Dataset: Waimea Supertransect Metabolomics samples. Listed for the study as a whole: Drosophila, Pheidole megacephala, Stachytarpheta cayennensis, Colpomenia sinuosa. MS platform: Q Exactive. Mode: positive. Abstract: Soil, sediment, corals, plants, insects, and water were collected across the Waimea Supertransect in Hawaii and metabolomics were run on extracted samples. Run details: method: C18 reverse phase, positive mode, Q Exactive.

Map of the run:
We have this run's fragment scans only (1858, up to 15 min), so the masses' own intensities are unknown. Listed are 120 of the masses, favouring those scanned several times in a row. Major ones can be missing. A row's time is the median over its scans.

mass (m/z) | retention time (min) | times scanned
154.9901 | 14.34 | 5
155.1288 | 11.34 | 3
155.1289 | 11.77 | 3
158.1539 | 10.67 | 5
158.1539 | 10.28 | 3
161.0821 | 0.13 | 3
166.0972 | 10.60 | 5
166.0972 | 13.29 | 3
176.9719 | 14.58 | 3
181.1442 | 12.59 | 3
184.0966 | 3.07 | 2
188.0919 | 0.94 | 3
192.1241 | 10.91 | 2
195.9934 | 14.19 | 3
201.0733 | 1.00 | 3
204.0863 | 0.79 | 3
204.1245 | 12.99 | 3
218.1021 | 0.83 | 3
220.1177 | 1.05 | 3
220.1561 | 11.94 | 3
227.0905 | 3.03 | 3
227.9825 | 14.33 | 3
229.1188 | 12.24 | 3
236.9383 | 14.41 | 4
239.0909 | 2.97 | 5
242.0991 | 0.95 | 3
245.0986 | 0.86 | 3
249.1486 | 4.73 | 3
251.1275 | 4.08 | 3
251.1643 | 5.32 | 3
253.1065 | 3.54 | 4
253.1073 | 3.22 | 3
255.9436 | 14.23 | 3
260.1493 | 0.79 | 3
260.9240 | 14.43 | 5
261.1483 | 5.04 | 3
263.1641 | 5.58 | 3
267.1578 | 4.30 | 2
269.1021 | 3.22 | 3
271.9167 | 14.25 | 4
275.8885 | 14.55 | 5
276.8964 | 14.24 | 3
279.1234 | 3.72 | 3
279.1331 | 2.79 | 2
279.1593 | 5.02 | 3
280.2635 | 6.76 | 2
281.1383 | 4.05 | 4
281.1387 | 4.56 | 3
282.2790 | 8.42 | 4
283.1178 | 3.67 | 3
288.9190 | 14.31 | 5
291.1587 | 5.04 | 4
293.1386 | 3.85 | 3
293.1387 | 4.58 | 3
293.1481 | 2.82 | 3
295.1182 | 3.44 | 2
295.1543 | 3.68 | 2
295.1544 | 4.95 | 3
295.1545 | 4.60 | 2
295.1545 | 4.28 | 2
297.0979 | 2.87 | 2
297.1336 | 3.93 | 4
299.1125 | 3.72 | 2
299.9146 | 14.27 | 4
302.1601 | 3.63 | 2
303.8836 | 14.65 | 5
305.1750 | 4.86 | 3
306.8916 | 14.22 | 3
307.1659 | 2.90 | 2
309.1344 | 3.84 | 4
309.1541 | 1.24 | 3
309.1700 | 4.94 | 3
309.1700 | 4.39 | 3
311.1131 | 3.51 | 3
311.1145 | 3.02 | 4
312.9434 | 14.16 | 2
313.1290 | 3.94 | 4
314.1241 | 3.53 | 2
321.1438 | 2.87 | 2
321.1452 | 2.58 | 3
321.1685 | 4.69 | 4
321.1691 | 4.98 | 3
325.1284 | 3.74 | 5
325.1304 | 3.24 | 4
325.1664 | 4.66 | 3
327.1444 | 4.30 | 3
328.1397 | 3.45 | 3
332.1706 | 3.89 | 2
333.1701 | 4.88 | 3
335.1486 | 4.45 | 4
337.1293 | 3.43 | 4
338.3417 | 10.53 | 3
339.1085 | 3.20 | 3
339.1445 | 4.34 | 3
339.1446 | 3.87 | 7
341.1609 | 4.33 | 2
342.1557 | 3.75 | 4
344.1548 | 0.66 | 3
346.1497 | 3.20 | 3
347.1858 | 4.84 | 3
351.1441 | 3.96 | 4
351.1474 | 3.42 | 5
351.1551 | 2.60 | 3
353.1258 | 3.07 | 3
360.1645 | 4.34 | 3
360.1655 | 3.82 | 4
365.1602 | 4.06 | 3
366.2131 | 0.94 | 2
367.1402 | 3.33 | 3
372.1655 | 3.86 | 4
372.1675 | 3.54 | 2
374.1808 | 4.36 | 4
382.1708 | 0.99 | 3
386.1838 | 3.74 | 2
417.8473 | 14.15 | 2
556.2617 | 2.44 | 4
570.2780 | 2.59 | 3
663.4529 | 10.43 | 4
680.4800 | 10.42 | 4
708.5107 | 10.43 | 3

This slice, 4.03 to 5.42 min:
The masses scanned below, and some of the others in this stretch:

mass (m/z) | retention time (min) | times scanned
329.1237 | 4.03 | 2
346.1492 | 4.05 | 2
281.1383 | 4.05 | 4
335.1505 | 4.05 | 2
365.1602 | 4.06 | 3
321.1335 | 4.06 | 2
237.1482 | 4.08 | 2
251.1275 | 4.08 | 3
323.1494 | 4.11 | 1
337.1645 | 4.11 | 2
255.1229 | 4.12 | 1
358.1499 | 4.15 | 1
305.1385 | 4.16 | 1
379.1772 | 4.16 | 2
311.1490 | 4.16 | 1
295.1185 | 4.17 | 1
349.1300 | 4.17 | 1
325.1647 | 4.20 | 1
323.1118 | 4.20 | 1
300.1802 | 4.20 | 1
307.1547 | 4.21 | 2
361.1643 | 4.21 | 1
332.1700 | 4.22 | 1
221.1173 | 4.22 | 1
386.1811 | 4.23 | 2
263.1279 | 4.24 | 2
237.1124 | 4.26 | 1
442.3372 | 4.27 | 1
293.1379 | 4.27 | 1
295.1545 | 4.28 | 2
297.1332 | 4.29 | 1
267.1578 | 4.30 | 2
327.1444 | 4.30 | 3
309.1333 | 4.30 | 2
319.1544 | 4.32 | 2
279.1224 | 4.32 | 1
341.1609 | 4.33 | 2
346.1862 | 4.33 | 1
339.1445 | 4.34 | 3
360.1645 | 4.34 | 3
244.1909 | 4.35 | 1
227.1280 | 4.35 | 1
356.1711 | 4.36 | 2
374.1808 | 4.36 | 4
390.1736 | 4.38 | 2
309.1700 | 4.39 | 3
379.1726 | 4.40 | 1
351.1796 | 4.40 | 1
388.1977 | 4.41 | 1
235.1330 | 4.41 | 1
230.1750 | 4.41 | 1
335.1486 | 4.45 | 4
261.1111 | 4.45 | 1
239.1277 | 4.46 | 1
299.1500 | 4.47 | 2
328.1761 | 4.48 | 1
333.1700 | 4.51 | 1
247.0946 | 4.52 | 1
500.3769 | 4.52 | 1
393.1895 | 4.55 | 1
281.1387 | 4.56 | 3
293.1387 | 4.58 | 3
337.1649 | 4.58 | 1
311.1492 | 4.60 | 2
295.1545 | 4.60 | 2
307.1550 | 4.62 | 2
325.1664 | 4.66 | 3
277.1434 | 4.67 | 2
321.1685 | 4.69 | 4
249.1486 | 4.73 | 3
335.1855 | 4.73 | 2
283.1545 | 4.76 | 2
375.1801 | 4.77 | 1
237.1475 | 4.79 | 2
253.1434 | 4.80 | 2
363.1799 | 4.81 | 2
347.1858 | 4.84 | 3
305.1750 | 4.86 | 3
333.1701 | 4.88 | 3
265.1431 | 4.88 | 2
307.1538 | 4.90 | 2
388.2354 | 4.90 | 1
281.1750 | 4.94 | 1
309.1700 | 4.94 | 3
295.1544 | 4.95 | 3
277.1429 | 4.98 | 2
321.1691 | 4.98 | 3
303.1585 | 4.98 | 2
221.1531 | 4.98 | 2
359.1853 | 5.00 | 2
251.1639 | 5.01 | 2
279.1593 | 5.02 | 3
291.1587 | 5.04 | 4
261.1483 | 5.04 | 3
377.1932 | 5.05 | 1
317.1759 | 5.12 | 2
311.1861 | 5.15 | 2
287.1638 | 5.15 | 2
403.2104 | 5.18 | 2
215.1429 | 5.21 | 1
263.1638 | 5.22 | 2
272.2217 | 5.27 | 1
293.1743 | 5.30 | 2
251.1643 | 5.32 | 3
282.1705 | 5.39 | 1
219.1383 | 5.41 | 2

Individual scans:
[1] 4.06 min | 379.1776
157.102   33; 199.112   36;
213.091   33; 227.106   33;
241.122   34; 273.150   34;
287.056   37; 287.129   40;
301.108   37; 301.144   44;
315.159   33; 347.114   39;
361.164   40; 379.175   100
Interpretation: Likely formula C20H26O7 ([M+H]+, ion C20H27O7+). A better scan would help confirm this. (p = 0.82)

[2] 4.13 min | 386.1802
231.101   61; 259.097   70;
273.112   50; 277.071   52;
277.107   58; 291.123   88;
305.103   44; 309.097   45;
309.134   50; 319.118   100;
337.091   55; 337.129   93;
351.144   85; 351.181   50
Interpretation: Likely formula C18H24O8 ([M+NH4]+, ion C18H28NO8+). (p = 0.94)

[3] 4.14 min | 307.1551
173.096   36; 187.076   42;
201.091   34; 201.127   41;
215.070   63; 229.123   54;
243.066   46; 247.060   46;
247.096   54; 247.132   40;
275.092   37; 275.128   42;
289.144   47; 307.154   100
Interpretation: The ion is C17H23O5+. (p = 0.99)

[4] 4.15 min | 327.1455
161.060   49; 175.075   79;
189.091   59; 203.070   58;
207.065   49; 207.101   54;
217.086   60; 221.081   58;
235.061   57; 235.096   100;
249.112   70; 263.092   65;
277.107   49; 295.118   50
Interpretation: Probably not a sample metabolite as such: calcium adduct ion, CaC13H28O5Na+. (p = 0.71)

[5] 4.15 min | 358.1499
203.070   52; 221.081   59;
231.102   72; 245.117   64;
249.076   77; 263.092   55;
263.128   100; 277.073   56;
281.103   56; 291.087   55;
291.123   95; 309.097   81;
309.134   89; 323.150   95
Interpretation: Likely formula C16H20O8 ([M+NH4]+, ion C16H24NO8+). (p = 0.95)

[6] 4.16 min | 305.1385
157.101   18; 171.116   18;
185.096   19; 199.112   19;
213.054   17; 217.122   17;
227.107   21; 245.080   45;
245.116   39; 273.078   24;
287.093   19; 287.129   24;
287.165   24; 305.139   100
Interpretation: The ion is C17H21O5+. (p = 0.94)

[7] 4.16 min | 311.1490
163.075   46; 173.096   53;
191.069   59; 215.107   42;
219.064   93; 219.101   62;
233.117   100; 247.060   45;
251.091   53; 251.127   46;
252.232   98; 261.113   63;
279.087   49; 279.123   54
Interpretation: Likely formula C16H22O6 ([M+H]+, ion C16H23O6+). (p = 0.94)

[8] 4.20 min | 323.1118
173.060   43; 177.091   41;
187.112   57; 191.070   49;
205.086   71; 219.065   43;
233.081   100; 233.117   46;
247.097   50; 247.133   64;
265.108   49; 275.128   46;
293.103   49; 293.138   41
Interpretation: Best ion formula, uncertain: C16H19O7+. (p = 0.82)

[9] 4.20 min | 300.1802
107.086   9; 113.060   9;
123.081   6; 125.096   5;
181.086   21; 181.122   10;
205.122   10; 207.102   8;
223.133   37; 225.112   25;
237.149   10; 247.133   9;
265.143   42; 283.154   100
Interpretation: Likely formula C15H22O5 ([M+NH4]+, ion C15H26NO5+). (p = 0.99)

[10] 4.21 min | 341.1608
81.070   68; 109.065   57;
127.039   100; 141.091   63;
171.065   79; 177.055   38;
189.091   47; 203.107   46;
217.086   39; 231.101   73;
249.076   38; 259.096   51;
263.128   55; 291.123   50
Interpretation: Best ion formula, uncertain: C17H25O7+. This ion alone may not settle the call. (p = 0.70)

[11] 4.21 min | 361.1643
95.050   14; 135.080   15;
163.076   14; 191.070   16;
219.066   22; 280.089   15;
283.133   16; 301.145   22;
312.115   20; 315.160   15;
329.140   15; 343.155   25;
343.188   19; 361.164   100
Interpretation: Comes out with scan 1, and together they fit one molecule, C20H26O7, as [M+H]+ there and [M+H-H2O]+ here. That would make the ion C20H25O6+.

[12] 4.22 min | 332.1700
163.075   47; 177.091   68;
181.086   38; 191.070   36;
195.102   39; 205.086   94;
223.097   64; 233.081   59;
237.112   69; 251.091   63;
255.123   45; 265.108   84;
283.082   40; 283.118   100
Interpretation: Likely formula C15H22O7 ([M+NH4]+, ion C15H26NO7+). (p = 0.95)

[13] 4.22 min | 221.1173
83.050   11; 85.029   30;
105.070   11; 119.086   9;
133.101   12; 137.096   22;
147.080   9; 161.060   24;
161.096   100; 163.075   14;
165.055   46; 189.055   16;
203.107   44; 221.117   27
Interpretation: The ion is C13H17O3+. (p = 1.00)

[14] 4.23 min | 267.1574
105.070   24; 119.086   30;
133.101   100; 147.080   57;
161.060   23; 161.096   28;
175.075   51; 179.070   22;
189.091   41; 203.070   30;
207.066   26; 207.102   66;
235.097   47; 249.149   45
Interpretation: The ion is C15H23O4+. (p = 0.99)

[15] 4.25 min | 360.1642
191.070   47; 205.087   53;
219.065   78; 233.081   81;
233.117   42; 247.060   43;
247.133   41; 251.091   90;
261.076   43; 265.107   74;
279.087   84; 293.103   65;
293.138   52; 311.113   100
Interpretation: Likely formula C16H22O8 ([M+NH4]+, ion C16H26NO8+). (p = 0.98)

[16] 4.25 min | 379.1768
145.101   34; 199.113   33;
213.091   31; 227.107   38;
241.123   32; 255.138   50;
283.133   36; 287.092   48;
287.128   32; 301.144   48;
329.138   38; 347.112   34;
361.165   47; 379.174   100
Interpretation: Likely formula C20H26O7 ([M+H]+, ion C20H27O7+). (p = 0.88)

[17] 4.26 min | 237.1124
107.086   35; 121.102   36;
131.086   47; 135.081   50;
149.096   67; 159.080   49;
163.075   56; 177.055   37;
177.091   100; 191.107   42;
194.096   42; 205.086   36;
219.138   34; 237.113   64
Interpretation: The ion is C13H17O4+. (p = 1.00)

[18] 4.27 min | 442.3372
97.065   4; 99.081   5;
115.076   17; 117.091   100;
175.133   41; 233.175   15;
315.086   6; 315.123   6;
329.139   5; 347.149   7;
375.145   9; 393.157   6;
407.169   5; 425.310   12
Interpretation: [M+NH4]+ of C21H44O8; probably PPG (7), CC(O)COC(C)COC(C)COC(C)COC(C)COC(C)COC(C)CO or a near isomer. (p = 0.74). Class: Organooxygen compounds.
Chance of each structure for C21H44O8 [M+NH4]+:
  PPG (7), CC(O)COC(C)COC(C)COC(C)COC(C)COC(C)COC(C)CO (0.10)
  something else (0.90)

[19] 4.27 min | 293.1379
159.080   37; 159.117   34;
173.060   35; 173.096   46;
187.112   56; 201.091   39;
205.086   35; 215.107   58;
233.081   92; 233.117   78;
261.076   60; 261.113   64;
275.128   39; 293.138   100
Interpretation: The ion is C16H21O5+. (p = 1.00)

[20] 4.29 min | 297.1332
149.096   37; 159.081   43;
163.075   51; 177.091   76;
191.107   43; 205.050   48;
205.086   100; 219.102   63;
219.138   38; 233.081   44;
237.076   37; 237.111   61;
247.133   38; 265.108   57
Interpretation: Elutes with scan 12, and the two masses fit one molecule, C15H22O7, as [M+NH4]+ there and [M+H-H2O]+ here. That would make the ion C15H21O6+.

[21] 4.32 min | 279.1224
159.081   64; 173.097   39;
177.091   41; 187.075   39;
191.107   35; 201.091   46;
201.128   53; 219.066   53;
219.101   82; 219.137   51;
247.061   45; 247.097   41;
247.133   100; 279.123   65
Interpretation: The ion is C15H19O5+. (p = 1.00)

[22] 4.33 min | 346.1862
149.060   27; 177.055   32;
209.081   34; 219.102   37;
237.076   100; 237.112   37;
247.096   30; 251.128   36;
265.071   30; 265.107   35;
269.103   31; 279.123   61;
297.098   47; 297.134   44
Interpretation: Probably not a sample metabolite as such: calcium adduct ion, CaC13H33NO5Na+. (p = 0.60)

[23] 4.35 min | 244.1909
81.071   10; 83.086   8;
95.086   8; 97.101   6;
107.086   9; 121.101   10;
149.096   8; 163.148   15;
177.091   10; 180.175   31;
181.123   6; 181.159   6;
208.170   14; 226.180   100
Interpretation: Likely formula C13H25NO3 ([M+H]+, ion C13H26NO3+). (p = 0.97).
Chance of each structure for C13H25NO3 [M+H]+:
  13-amino-13-oxotridecanoic acid, NC(=O)CCCCCCCCCCCC(=O)O (in silico) (0.21)
  something else (0.79)

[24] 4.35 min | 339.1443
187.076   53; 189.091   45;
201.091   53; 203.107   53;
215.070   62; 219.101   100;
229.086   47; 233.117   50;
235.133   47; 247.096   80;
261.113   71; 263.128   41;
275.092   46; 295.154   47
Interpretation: The ion is C17H23O7+. (p = 1.00)

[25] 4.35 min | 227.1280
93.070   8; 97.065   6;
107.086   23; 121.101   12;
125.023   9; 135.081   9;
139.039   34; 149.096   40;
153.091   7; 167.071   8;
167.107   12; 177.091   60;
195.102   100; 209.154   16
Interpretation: Likely formula C12H18O4 ([M+H]+, ion C12H19O4+). (p = 0.91)

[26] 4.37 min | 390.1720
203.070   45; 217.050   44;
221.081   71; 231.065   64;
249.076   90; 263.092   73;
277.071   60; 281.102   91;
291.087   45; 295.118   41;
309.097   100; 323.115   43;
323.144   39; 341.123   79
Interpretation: No confident match or formula.

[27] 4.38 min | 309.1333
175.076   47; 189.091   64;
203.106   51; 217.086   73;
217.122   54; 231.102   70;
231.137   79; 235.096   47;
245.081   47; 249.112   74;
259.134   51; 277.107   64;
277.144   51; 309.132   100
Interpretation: The ion is C16H21O6+. (p = 0.99)

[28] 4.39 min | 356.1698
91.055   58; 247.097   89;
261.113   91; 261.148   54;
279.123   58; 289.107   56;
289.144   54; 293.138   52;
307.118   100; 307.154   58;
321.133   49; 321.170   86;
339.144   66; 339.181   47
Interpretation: Likely formula C17H22O7 ([M+NH4]+, ion C17H26NO7+). (p = 0.94)

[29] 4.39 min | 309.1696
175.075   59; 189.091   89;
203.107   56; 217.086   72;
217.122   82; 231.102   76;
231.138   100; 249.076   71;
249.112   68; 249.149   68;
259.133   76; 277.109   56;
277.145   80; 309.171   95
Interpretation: The ion is C17H25O5+. (p = 0.96)

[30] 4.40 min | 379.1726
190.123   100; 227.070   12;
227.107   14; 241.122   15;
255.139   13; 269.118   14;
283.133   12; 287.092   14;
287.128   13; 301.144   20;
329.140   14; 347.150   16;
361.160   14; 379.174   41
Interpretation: Likely formula C20H26O7 ([M+H]+, ion C20H27O7+). (p = 0.94)

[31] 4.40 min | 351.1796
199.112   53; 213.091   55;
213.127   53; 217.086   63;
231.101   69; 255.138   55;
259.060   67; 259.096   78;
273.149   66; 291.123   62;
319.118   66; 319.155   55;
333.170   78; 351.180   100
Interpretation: The ion is C19H27O6+. (p = 0.92)

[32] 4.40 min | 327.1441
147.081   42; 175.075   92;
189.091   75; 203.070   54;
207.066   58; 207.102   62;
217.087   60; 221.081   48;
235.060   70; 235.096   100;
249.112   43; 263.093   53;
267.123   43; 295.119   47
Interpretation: Probably not a sample metabolite as such: calcium adduct ion, CaC13H28O5Na+. (p = 0.71)

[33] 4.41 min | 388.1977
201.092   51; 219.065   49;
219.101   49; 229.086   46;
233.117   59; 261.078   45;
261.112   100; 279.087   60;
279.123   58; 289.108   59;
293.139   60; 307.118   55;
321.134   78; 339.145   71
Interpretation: Likely formula C18H26O8 ([M+NH4]+, ion C18H30NO8+). (p = 0.77)

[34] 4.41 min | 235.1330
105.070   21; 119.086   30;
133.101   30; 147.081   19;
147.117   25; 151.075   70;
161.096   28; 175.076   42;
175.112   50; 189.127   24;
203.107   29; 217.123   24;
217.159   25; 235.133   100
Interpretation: The ion is C14H19O3+. (p = 1.00)

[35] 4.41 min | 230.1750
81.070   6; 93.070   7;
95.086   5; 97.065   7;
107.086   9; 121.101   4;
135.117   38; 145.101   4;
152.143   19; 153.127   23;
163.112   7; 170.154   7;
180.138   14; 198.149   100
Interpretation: Likely formula C12H23NO3 ([M+H]+, ion C12H24NO3+). (p = 1.00) Class: Fatty Acyls.

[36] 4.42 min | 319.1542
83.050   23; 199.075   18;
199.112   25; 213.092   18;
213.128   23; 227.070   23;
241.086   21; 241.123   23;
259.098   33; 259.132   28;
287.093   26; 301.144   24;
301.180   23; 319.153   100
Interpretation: The ion is C18H23O5+. (p = 1.00)

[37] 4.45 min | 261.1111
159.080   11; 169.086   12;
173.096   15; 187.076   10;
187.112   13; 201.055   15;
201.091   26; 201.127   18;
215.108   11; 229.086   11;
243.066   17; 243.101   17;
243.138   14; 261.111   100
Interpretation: Best ion formula, uncertain: C13H18NaO4+. (p = 0.60)

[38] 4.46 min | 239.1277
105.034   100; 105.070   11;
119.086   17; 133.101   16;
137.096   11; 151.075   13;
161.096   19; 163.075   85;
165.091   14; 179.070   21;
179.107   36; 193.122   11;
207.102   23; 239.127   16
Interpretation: The ion is C13H19O4+. (p = 1.00) Class: Benzene and substituted derivatives.

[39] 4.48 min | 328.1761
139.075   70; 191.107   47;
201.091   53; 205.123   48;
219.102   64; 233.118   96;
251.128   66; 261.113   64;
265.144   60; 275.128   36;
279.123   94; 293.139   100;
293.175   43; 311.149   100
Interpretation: The ion is C16H26NO6+. (p = 1.00)

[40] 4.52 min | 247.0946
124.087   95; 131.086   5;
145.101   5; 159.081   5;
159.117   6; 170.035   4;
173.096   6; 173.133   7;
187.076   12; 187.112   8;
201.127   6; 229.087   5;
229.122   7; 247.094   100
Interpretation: Likely formula C12H16O4 ([M+Na]+, ion C12H16NaO4+). (p = 0.84)

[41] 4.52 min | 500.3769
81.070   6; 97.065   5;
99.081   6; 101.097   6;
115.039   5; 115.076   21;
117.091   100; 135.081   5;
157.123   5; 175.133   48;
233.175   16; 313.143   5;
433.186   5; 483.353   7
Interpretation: [M+NH4]+ of C24H50O9; probably PPG (8), CC(O)COC(C)COC(C)COC(C)COC(C)COC(C)COC(C)COC(C)CO or a near isomer. (p = 0.78). Class: Organooxygen compounds.
Chance of each structure for C24H50O9 [M+NH4]+:
  PPG (8), CC(O)COC(C)COC(C)COC(C)COC(C)COC(C)COC(C)COC(C)CO (0.21)
  something else (0.79)

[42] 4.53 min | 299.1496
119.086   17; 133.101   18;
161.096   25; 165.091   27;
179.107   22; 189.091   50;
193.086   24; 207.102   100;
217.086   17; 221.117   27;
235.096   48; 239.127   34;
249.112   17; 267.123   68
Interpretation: Likely formula C15H22O6 ([M+H]+, ion C15H23O6+). (p = 0.88)

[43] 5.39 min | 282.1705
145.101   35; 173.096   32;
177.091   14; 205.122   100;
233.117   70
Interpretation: Tentatively COC(=O)C(C)Cc1ccc(C(C)C(=O)OC)cc1 (C15H20O4, [M+NH4]+). (p = 0.52).
Chance of each structure for C15H20O4 [M+NH4]+:
  COC(=O)C(C)Cc1ccc(C(C)C(=O)OC)cc1 (0.52)
  something else (0.48)

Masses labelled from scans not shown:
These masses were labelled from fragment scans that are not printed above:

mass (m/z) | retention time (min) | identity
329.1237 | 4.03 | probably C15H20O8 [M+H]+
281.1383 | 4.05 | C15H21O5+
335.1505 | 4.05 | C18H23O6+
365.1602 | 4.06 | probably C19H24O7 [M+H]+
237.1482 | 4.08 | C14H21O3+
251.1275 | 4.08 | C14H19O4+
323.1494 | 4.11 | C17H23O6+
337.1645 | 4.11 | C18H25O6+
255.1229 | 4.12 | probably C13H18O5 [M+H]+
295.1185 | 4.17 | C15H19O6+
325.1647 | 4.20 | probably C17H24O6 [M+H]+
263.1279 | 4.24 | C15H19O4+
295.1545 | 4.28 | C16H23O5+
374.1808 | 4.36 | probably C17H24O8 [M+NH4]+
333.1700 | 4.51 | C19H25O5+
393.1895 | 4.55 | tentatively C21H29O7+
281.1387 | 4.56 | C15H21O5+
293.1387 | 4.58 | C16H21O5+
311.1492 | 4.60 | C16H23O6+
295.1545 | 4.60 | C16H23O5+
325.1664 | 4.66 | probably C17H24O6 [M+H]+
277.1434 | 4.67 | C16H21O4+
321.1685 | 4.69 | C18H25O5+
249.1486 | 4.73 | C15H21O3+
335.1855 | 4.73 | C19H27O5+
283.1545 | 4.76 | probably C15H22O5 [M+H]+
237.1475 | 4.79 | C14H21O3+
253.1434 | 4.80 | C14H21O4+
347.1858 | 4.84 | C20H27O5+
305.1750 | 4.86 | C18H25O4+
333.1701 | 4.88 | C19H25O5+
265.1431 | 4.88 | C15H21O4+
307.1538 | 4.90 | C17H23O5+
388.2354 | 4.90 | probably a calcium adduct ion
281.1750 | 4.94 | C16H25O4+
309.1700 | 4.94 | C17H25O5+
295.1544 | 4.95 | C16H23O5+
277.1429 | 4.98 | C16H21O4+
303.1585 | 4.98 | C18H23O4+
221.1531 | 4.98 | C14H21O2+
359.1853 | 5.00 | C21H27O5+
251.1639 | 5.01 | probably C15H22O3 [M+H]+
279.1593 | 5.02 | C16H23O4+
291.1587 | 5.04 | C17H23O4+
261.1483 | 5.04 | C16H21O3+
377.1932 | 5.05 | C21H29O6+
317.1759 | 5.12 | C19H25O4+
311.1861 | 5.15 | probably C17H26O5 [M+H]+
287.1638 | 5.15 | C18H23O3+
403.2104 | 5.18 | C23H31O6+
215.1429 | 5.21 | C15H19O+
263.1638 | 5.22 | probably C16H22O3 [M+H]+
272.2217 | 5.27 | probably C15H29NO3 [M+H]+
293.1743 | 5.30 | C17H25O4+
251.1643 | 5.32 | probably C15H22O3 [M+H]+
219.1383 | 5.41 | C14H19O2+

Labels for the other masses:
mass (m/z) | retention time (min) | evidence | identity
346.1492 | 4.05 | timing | probably [M+NH4]+ of the molecule that gives 329.1237 (C15H20O8)
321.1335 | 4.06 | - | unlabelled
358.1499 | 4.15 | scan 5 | probably C16H20O8 [M+NH4]+
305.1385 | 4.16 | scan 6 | C17H21O5+
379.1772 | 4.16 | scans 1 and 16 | probably C20H26O7 [M+H]+
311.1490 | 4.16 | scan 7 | probably C16H22O6 [M+H]+
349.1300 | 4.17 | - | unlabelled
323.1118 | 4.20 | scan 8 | tentatively C16H19O7+
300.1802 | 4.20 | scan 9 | probably C15H22O5 [M+NH4]+
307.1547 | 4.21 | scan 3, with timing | probably [M+H-H2O]+ of the molecule that gives 325.1647 (C17H24O6)
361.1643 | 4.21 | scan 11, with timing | probably [M+H-H2O]+ of the molecule that gives 379.1772 (C20H26O7)
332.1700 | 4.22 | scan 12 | probably C15H22O7 [M+NH4]+
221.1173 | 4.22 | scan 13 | C13H17O3+
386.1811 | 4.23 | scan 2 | probably C18H24O8 [M+NH4]+
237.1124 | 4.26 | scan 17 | C13H17O4+
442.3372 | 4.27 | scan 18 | likely PPG (7) or an isomer, C21H44O8 [M+NH4]+, usually a lab contaminant
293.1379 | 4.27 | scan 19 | C16H21O5+
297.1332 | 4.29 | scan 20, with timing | probably [M+H-H2O]+ of the molecule that gives 332.1700 (C15H22O7)
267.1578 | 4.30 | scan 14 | C15H23O4+
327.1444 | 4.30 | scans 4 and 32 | probably a calcium adduct ion
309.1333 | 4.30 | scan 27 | C16H21O6+
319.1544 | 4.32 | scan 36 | C18H23O5+
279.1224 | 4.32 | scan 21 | C15H19O5+
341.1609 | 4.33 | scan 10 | tentatively C17H25O7+
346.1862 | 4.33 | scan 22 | probably a calcium adduct ion
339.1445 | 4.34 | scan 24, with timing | probably [M+H-H2O]+ of the molecule that gives 374.1808 (C17H24O8)
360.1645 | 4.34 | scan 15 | probably C16H22O8 [M+NH4]+
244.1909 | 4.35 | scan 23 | probably C13H25NO3 [M+H]+
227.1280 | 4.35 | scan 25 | probably C12H18O4 [M+H]+
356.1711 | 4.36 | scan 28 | probably C17H22O7 [M+NH4]+
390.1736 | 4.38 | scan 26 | unlabelled
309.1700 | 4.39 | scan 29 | C17H25O5+
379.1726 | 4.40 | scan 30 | probably C20H26O7 [M+H]+
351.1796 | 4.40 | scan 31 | C19H27O6+
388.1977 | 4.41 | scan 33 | probably C18H26O8 [M+NH4]+
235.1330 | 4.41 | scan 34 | C14H19O3+
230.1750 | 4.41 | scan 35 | probably C12H23NO3 [M+H]+
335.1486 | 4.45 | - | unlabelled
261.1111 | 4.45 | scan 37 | tentatively C13H18NaO4+
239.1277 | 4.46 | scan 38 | C13H19O4+
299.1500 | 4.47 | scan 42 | probably C15H22O6 [M+H]+
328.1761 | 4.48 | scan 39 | C16H26NO6+
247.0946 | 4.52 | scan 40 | probably C12H16O4 [M+Na]+
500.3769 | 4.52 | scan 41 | likely PPG (8) or an isomer, C24H50O9 [M+NH4]+, usually a lab contaminant
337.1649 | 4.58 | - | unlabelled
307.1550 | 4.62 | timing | probably [M+H-H2O]+ of the molecule that gives 325.1664 (C17H24O6)
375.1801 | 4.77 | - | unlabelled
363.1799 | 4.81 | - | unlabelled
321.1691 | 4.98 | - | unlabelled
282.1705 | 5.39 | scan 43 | tentatively COC(=O)C(C)Cc1ccc(C(C)C(=O)OC)cc1, C15H20O4 [M+NH4]+

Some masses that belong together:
- At 4.03 min, 2 masses probably come from one molecule, C15H20O8: 329.1237 [M+H]+ and 346.1492 [M+NH4]+.
- At 4.16 min, 2 masses probably come from one molecule, C20H26O7: 379.1772 [M+H]+ and 361.1643 [M+H-H2O]+.
- At 4.20 min, 2 masses probably come from one molecule, C17H24O6: 325.1647 [M+H]+ and 307.1547 [M+H-H2O]+.
- At 4.22 min, 2 masses probably come from one molecule, C15H22O7: 332.1700 [M+NH4]+ and 297.1332 [M+H-H2O]+.
- At 4.36 min, 2 masses probably come from one molecule, C17H24O8: 374.1808 [M+NH4]+ and 339.1445 [M+H-H2O]+.
- At 4.66 min, 2 masses probably come from one molecule, C17H24O6: 325.1664 [M+H]+ and 307.1550 [M+H-H2O]+.